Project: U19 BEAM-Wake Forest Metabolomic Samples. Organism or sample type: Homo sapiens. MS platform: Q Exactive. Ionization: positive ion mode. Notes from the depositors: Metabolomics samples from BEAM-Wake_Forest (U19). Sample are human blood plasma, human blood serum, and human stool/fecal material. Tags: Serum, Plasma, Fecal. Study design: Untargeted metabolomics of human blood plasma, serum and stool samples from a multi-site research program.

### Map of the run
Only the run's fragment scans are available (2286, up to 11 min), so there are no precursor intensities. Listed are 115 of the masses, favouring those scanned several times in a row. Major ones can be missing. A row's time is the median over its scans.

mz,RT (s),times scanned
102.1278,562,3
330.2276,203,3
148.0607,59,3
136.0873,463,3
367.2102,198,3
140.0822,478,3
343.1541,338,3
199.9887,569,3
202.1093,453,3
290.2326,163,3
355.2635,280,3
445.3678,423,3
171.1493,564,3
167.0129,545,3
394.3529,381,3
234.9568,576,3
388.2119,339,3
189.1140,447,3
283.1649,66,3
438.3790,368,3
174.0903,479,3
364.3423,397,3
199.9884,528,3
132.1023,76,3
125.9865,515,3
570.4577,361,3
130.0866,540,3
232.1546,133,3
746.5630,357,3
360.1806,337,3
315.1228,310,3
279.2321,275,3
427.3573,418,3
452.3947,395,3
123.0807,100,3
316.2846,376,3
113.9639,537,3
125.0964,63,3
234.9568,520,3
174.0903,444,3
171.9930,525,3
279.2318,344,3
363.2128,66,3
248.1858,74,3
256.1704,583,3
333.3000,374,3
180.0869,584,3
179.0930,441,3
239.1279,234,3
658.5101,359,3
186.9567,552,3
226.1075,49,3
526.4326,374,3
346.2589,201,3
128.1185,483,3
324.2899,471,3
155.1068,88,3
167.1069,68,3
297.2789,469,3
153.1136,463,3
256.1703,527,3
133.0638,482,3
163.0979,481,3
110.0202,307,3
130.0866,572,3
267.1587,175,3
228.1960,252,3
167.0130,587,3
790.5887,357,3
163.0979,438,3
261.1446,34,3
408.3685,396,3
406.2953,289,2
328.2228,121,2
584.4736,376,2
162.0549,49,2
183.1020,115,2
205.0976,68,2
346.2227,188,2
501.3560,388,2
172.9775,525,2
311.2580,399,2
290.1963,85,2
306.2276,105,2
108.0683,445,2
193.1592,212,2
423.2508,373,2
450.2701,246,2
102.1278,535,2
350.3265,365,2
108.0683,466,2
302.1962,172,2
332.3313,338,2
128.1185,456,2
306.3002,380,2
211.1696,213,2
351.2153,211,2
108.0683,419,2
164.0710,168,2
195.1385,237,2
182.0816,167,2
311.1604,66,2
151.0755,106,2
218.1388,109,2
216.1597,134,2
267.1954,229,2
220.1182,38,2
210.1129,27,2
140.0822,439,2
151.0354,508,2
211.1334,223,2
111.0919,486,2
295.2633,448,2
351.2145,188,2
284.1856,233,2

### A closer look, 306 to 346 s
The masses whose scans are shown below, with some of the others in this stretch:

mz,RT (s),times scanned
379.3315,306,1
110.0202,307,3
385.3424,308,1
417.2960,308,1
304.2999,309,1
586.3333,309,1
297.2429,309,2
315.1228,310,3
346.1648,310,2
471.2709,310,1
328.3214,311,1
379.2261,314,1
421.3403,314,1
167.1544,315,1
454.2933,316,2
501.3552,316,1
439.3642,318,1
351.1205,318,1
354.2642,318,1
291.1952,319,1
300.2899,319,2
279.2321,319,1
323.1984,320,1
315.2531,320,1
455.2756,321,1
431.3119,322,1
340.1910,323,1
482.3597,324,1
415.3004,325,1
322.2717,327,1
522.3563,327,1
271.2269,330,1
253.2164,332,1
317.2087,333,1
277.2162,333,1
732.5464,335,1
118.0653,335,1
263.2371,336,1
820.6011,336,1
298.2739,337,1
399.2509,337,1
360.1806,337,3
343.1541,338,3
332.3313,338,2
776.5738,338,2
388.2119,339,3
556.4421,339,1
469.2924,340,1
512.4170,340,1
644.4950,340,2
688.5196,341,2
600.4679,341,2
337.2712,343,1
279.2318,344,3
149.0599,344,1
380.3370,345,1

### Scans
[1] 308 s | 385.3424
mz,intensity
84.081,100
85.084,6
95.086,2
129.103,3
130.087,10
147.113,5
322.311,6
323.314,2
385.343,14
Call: Ion C22H45N2O3+, likely [M+H]+ of C22H44N2O3; structure open. Confidence 0.99.
Possible structures for C22H44N2O3 [M+H]+ (probability):
  2-amino-6-(hexadecanoylamino)hexanoic acid, CCCCCCCCCCCCCCCC(=O)NCCCCC(N)C(=O)O: 0.18
  Lys-C16:0, CCCCCCCCCCCCCCCC(=O)NC(CCCCN)C(=O)O: 0.12
  none of these: 0.70
Fragment ions:
  84.081 C5H10N+
  130.087 C6H12NO2+
  147.113 C6H15N2O2+
  322.311 C21H40NO+
  385.343 precursor

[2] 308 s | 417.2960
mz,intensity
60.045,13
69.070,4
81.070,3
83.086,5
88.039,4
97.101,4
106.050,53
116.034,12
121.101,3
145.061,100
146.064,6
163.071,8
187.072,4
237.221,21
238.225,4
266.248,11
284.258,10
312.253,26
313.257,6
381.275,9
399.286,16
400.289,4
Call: Ion C21H41N2O6+, likely [M+H]+ of C21H40N2O6; structure open. Confidence 1.00. Likely class: Carboxylic acids and derivatives.
Possible structures for C21H40N2O6 [M+H]+ (probability):
  CCCCCCCCCCCCCC(O)CC(=O)NCC(=O)NC(CO)C(=O)O (in silico): 0.15
  CC(C)CCCCCCCCCCC(O)CC(=O)NCC(=O)NC(CO)C(=O)O (in silico): 0.06
  none of these: 0.79
Fragment ions:
  60.045 C2H6NO+
  83.086 C6H11+
  88.039 C3H6NO2+
  97.101 C7H13+
  106.050 C3H8NO3+
  116.034 C4H6NO3+
  145.061 C5H9N2O3+
  163.071 C5H11N2O4+
  187.072 C7H11N2O4+
  237.221 C16H29O+
  266.248 C17H32NO+
  284.258 C17H34NO2+
  312.253 C18H34NO3+
  381.275 C21H37N2O4+
  399.286 C21H39N2O5+

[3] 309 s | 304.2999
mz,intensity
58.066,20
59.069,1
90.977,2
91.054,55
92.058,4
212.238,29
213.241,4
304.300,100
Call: The ion is C21H38N+. Confidence 1.00. Likely class: Benzene and substituted derivatives.
Fragment ions:
  58.066 C3H8N+
  91.054 C7H7+
  212.238 C14H30N+
  304.300 precursor

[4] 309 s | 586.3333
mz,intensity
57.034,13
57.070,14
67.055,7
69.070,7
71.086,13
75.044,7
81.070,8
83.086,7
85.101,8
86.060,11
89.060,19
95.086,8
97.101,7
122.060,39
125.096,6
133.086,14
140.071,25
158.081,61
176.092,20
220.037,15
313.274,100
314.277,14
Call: Ion formula probably C26H53NO11P+. Confidence 0.72.
Fragment ions:
  57.034 C3H5O+
  57.070 C4H9+
  67.055 C5H7+
  69.070 C5H9+
  71.086 C5H11+
  75.044 C3H7O2+
  81.070 C6H9+
  83.086 C6H11+
  85.101 C6H13+
  86.060 C4H8NO+
  89.060 C4H9O2+
  95.086 C7H11+
  97.101 C7H13+
  122.060 C7H8NO+
  125.096 C8H13O+
  133.086 C6H13O3+
  140.071 C7H10NO2+
  158.081 C7H12NO3+
  176.092 C7H14NO4+
  220.037 C7H11NO5P+
  313.274 C19H37O3+

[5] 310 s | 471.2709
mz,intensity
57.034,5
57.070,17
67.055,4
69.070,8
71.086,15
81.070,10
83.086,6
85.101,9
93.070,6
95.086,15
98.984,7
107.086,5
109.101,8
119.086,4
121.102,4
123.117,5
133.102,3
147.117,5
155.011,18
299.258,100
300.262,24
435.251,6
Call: Probably LPG 15:0, C21H43O9P, as [M+H]+. Confidence 0.90.
Fragment ions:
  57.034 C3H5O+
  57.070 C4H9+
  69.070 C5H9+
  71.086 C5H11+
  81.070 C6H9+
  83.086 C6H11+
  85.101 C6H13+
  93.070 C7H9+
  95.086 C7H11+
  98.984 H4O4P+
  107.086 C8H11+
  109.101 C8H13+
  119.086 C9H11+
  123.117 C9H15+
  147.117 C11H15+
  155.011 C3H8O5P+
  299.258 C18H35O3+
  435.251 C21H40O7P+

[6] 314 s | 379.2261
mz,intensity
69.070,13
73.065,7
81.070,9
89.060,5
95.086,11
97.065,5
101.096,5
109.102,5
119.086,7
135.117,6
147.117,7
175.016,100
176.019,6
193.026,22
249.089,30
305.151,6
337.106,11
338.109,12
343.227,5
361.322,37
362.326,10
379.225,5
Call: Low-mass fragments fit 147.117 C11H15+, 135.117 C10H15+, 119.086 C9H11+, 109.102 C8H13+, 95.086 C7H11+, 89.060 C4H9O2+, 81.070 C6H9+, 73.065 C4H9O+, 69.070 C5H9+.

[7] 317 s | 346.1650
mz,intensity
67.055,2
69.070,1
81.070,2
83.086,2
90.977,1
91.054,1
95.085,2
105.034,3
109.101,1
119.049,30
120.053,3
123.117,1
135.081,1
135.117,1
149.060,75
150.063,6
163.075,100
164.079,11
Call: The ion is C19H24NO5+. Confidence 1.00. Likely class: Benzene and substituted derivatives.
Fragment ions:
  119.049 C8H7O+
  149.060 C9H9O2+
  163.075 C10H11O2+

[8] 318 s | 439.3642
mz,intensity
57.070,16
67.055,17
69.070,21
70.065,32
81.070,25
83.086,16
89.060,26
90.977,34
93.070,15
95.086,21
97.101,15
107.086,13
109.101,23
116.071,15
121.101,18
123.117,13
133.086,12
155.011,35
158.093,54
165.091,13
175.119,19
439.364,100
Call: Probably FA 18:1 amide of arginine, C24H46N4O3, as [M+H]+. Confidence 0.77.
Fragment ions:
  57.070 C4H9+
  67.055 C5H7+
  69.070 C5H9+
  70.065 C4H8N+
  81.070 C6H9+
  83.086 C6H11+
  93.070 C7H9+
  95.086 C7H11+
  97.101 C7H13+
  107.086 C8H11+
  109.101 C8H13+
  116.071 C5H10NO2+
  123.117 C9H15+
  158.093 C6H12N3O2+
  165.091 C10H13O2+
  175.119 C6H15N4O2+
  439.364 precursor

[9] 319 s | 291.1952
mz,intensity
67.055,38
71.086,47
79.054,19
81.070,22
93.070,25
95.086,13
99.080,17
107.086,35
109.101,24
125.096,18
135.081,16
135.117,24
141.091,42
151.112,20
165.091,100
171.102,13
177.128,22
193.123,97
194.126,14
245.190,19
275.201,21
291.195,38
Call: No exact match. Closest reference: FA 18:3;O ([M+H-H2O]+ 277.2162), shifted by +13.9793 (+O -H2). (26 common, 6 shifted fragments) That gives C18H27O3+. The link is tentative.
Fragment ions:
  67.055 C5H7+
  71.086 C5H11+
  79.054 C6H7+
  81.070 C6H9+
  93.070 C7H9+
  95.086 C7H11+
  99.080 C6H11O+
  107.086 C8H11+
  109.101 C8H13+
  135.081 C9H11O+
  135.117 C10H15+
  151.112 C10H15O+
  165.091 C10H13O2+
  177.128 C12H17O+
  193.123 C12H17O2+
  291.195 precursor

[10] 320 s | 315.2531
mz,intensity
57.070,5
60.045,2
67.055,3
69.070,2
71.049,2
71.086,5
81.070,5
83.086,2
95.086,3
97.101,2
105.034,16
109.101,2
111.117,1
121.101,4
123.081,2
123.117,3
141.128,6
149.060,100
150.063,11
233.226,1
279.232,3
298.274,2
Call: The ion is C18H35O4+.

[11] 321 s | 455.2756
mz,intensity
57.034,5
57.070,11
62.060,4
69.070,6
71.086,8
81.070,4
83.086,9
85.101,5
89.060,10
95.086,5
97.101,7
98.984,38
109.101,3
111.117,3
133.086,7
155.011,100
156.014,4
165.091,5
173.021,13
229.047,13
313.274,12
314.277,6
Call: Ion C21H44O8P+, likely [M+H]+ of C21H43O8P; structure open. Confidence 0.95. Likely class: Glycerophospholipids.
Fragment ions:
  57.034 C3H5O+
  57.070 C4H9+
  69.070 C5H9+
  71.086 C5H11+
  83.086 C6H11+
  85.101 C6H13+
  89.060 C4H9O2+
  95.086 C7H11+
  97.101 C7H13+
  98.984 H4O4P+
  133.086 C6H13O3+
  155.011 C3H8O5P+
  165.091 C10H13O2+
  173.021 C3H10O6P+
  229.047 C6H14O7P+
  313.274 C19H37O3+

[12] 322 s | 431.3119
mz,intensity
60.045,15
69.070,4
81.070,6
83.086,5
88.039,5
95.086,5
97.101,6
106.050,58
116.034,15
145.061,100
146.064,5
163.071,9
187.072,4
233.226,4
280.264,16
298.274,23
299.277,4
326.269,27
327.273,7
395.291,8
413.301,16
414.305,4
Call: Ion C22H43N2O6+, likely [M+H]+ of C22H42N2O6; structure open. Confidence 0.98. Likely class: Carboxylic acids and derivatives.
Fragment ions:
  60.045 C2H6NO+
  69.070 C5H9+
  81.070 C6H9+
  83.086 C6H11+
  88.039 C3H6NO2+
  95.086 C7H11+
  97.101 C7H13+
  106.050 C3H8NO3+
  116.034 C4H6NO3+
  145.061 C5H9N2O3+
  163.071 C5H11N2O4+
  187.072 C7H11N2O4+
  233.226 C17H29+
  280.264 C18H34NO+
  298.274 C18H36NO2+
  326.269 C19H36NO3+
  395.291 C22H39N2O4+
  413.301 C22H41N2O5+

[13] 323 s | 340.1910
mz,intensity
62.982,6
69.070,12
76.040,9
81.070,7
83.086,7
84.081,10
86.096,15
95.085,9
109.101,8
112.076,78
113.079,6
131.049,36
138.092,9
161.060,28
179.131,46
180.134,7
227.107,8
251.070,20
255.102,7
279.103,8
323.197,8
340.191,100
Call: The ion is C21H26NO3+. Confidence 0.99. Likely class: Benzodioxoles.
Fragment ions:
  69.070 C5H9+
  76.040 C2H6NO2+
  81.070 C6H9+
  83.086 C6H11+
  84.081 C5H10N+
  86.096 C5H12N+
  95.085 C7H11+
  109.101 C8H13+
  112.076 C6H10NO+
  131.049 C9H7O+
  138.092 C8H12NO+
  161.060 C10H9O2+
  179.131 C11H17NO+•
  227.107 C15H15O2+
  255.102 C16H15O3+
  340.191 precursor

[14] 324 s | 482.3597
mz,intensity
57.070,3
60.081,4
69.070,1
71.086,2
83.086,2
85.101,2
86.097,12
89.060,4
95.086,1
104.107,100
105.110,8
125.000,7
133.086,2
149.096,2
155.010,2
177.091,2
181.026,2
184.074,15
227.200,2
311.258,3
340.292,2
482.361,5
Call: LPC O-16:0, C24H52NO6P, [M+H]+ (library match). Compound class: ether lysophosphatidylcholine.
Fragment ions:
  57.070 C4H9+
  60.081 C3H10N+
  71.086 C5H11+
  85.101 C6H13+
  86.097 C5H12N+
  104.107 C5H14NO+
  125.000 C2H6O4P+
  184.074 C5H15NO4P+
  482.361 precursor

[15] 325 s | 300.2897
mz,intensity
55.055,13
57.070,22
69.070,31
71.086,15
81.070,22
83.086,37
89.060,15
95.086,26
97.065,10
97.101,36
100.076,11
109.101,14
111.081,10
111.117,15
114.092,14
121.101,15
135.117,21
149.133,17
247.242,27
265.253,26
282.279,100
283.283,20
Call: The ion is C18H38NO2+. Confidence 1.00. Likely class: Fatty Acyls.
Fragment ions:
  55.055 C4H7+
  57.070 C4H9+
  69.070 C5H9+
  71.086 C5H11+
  81.070 C6H9+
  83.086 C6H11+
  95.086 C7H11+
  97.065 C6H9O+
  97.101 C7H13+
  100.076 C5H10NO+
  109.101 C8H13+
  111.081 C7H11O+
  111.117 C8H15+
  114.092 C6H12NO+
  135.117 C10H15+
  149.133 C11H17+
  247.242 C18H31+
  265.253 C18H33O+
  282.279 C18H36NO+

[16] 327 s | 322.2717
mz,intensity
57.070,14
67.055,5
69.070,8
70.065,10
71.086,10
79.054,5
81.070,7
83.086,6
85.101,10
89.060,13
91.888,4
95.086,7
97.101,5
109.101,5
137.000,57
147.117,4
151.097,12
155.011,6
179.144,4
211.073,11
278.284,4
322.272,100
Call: Ion formula probably C18H37NNaO2+. Another ion of the same compound would help confirm this. Confidence 0.82.
Fragment ions:
  57.070 C4H9+
  67.055 C5H7+
  69.070 C5H9+
  70.065 C4H8N+
  71.086 C5H11+
  79.054 C6H7+
  81.070 C6H9+
  83.086 C6H11+
  85.101 C6H13+
  95.086 C7H11+
  97.101 C7H13+
  109.101 C8H13+
  147.117 C11H15+
  322.272 precursor

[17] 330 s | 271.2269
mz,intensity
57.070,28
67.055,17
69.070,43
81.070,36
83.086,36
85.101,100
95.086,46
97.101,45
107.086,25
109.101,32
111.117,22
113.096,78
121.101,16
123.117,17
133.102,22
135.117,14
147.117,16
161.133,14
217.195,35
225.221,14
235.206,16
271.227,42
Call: Ion C16H31O3+, likely [M+H]+ of C16H30O3; structure open. Confidence 0.88.
Fragment ions:
  57.070 C4H9+
  67.055 C5H7+
  69.070 C5H9+
  81.070 C6H9+
  83.086 C6H11+
  85.101 C6H13+
  95.086 C7H11+
  97.101 C7H13+
  107.086 C8H11+
  109.101 C8H13+
  111.117 C8H15+
  113.096 C7H13O+
  123.117 C9H15+
  133.102 C10H13+
  135.117 C10H15+
  147.117 C11H15+
  217.195 C16H25+
  225.221 C15H29O+
  235.206 C16H27O+
  271.227 precursor

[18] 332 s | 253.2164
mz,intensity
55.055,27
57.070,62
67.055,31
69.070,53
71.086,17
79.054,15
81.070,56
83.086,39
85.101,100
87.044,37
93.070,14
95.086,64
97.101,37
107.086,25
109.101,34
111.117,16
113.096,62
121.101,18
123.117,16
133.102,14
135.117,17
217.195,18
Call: Comes out with scan 17, and together they fit one molecule, C16H30O3, as [M+H]+ there and [M+H-H2O]+ here. That would make the ion C16H29O2+.
Fragment ions:
  55.055 C4H7+
  57.070 C4H9+
  67.055 C5H7+
  69.070 C5H9+
  71.086 C5H11+
  79.054 C6H7+
  81.070 C6H9+
  83.086 C6H11+
  85.101 C6H13+
  87.044 C4H7O2+
  93.070 C7H9+
  95.086 C7H11+
  97.101 C7H13+
  107.086 C8H11+
  109.101 C8H13+
  111.117 C8H15+
  113.096 C7H13O+
  123.117 C9H15+
  133.102 C10H13+
  135.117 C10H15+
  217.195 C16H25+

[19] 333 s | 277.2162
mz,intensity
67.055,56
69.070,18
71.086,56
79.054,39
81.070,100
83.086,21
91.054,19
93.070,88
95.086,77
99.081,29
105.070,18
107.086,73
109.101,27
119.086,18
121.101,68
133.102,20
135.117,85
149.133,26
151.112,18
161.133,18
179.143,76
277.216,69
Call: [M+H-H2O]+ of FA 18:3;O, C18H30O3; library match, given at the level the spectrum supports.
Fragment ions:
  67.055 C5H7+
  69.070 C5H9+
  71.086 C5H11+
  79.054 C6H7+
  81.070 C6H9+
  83.086 C6H11+
  91.054 C7H7+
  93.070 C7H9+
  95.086 C7H11+
  99.081 C6H11O+
  105.070 C8H9+
  107.086 C8H11+
  109.101 C8H13+
  119.086 C9H11+
  133.102 C10H13+
  135.117 C10H15+
  149.133 C11H17+
  151.112 C10H15O+
  161.133 C12H17+
  179.143 C12H19O+
  277.216 precursor

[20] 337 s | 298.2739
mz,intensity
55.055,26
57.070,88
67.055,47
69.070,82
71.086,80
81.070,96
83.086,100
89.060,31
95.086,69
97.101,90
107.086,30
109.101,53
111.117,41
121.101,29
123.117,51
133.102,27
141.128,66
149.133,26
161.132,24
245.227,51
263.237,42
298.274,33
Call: The ion is C18H36NO2+. Confidence 1.00. Likely class: Fatty Acyls.
Fragment ions:
  55.055 C4H7+
  57.070 C4H9+
  67.055 C5H7+
  69.070 C5H9+
  71.086 C5H11+
  81.070 C6H9+
  83.086 C6H11+
  95.086 C7H11+
  97.101 C7H13+
  107.086 C8H11+
  109.101 C8H13+
  111.117 C8H15+
  123.117 C9H15+
  133.102 C10H13+
  141.128 C9H17O+
  149.133 C11H17+
  161.132 C12H17+
  245.227 C18H29+
  263.237 C18H31O+
  298.274 precursor

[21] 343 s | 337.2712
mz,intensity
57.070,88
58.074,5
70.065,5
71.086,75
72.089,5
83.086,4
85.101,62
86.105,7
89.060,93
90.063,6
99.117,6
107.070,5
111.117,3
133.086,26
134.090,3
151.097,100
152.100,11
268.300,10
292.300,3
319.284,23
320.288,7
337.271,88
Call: Low-mass fragments fit 151.097 C6H15O4+, 133.086 C6H13O3+, 99.117 C7H15+, 89.060 C4H9O2+, 85.101 C6H13+, 71.086 C5H11+, 70.065 C4H8N+, 57.070 C4H9+.

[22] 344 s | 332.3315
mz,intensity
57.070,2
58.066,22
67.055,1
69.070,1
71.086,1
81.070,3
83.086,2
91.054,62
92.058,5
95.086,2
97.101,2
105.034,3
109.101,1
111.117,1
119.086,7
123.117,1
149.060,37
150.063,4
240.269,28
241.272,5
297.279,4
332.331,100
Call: The ion is C23H42N+. Confidence 1.00. Likely class: Benzene and substituted derivatives.
Fragment ions:
  58.066 C3H8N+
  81.070 C6H9+
  91.054 C7H7+
  119.086 C9H11+
  240.269 C16H34N+
  332.331 precursor

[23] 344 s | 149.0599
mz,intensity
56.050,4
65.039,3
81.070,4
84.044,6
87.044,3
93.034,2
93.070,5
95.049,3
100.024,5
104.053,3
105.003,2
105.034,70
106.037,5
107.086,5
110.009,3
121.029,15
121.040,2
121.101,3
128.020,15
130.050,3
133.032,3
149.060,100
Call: Ion C9H9O2+, likely [M+H]+ of C9H8O2; structure open. Confidence 0.86.
Fragment ions:
  65.039 C5H5+
  93.070 C7H9+
  95.049 C6H7O+
  105.034 C7H5O+
  121.029 C7H5O2+
  149.060 precursor

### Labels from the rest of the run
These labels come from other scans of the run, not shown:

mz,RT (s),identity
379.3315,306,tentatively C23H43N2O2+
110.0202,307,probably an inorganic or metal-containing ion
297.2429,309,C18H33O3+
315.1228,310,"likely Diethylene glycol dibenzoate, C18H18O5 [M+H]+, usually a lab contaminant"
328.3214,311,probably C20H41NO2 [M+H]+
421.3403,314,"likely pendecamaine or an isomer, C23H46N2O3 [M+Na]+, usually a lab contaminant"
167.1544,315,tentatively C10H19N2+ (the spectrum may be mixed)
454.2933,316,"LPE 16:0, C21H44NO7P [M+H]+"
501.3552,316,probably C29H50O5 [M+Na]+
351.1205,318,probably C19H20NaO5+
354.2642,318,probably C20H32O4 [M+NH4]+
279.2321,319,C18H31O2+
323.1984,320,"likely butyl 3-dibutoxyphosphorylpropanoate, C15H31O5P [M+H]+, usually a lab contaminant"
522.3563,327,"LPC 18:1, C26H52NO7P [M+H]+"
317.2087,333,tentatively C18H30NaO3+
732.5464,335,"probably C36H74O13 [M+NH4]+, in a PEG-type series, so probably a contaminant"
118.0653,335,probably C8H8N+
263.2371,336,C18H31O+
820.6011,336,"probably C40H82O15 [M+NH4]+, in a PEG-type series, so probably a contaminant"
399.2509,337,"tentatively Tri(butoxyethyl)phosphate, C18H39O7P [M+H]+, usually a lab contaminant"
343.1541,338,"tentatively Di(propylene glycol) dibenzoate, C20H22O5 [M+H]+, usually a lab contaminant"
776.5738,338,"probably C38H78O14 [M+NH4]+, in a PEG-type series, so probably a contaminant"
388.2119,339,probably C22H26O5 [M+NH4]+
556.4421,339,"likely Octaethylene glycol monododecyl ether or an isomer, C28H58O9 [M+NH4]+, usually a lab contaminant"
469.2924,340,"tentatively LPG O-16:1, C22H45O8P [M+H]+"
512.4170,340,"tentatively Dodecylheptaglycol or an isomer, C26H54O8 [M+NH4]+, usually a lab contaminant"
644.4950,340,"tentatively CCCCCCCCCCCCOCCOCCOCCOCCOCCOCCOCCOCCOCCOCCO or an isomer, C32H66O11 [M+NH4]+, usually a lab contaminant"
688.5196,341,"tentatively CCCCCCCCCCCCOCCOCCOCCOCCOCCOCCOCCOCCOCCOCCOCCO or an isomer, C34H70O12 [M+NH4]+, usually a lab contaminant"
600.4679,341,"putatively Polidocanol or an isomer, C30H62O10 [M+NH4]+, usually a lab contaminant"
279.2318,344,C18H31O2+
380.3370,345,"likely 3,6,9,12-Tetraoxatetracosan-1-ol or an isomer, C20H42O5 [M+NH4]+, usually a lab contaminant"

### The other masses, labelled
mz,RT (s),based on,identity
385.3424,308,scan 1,probably C22H44N2O3 [M+H]+
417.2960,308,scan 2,probably C21H40N2O6 [M+H]+
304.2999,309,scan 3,C21H38N+
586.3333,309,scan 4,tentatively C26H53NO11P+
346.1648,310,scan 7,C19H24NO5+
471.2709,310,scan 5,"likely LPG 15:0, C21H43O9P [M+H]+"
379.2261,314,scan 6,not assigned
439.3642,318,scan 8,"likely FA 18:1 amide of arginine, C24H46N4O3 [M+H]+"
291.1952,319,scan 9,C18H27O3+
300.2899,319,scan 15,C18H38NO2+
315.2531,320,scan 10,probably C18H35O4+
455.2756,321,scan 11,probably C21H43O8P [M+H]+
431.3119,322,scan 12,probably C22H42N2O6 [M+H]+
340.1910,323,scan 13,C21H26NO3+
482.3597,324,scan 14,"putatively LPC O-16:0, C24H52NO6P [M+H]+"
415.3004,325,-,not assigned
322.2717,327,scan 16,tentatively C18H37NNaO2+
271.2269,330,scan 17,probably C16H30O3 [M+H]+
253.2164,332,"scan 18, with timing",probably [M+H-H2O]+ of the molecule that gives 271.2269 (C16H30O3)
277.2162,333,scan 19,"putatively FA 18:3;O, C18H30O3 [M+H-H2O]+"
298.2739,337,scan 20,C18H36NO2+
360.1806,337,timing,"probably [M+NH4]+ of the molecule that gives 343.1541 (tentatively Di(propylene glycol) dibenzoate), usually a lab contaminant"
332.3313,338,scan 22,C23H42N+
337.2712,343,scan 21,not assigned
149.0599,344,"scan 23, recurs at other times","probably C9H8O2 [M+H]+ (perhaps background, or a peak's tail)"

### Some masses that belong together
- At 330 s, 2 masses probably come from one molecule, C16H30O3: 271.2269 [M+H]+ and 253.2164 [M+H-H2O]+.
- At 338 s, 2 masses probably come from one molecule, tentatively Di(propylene glycol) dibenzoate (C20H22O5), usually a lab contaminant: 343.1541 [M+H]+ and 360.1806 [M+NH4]+.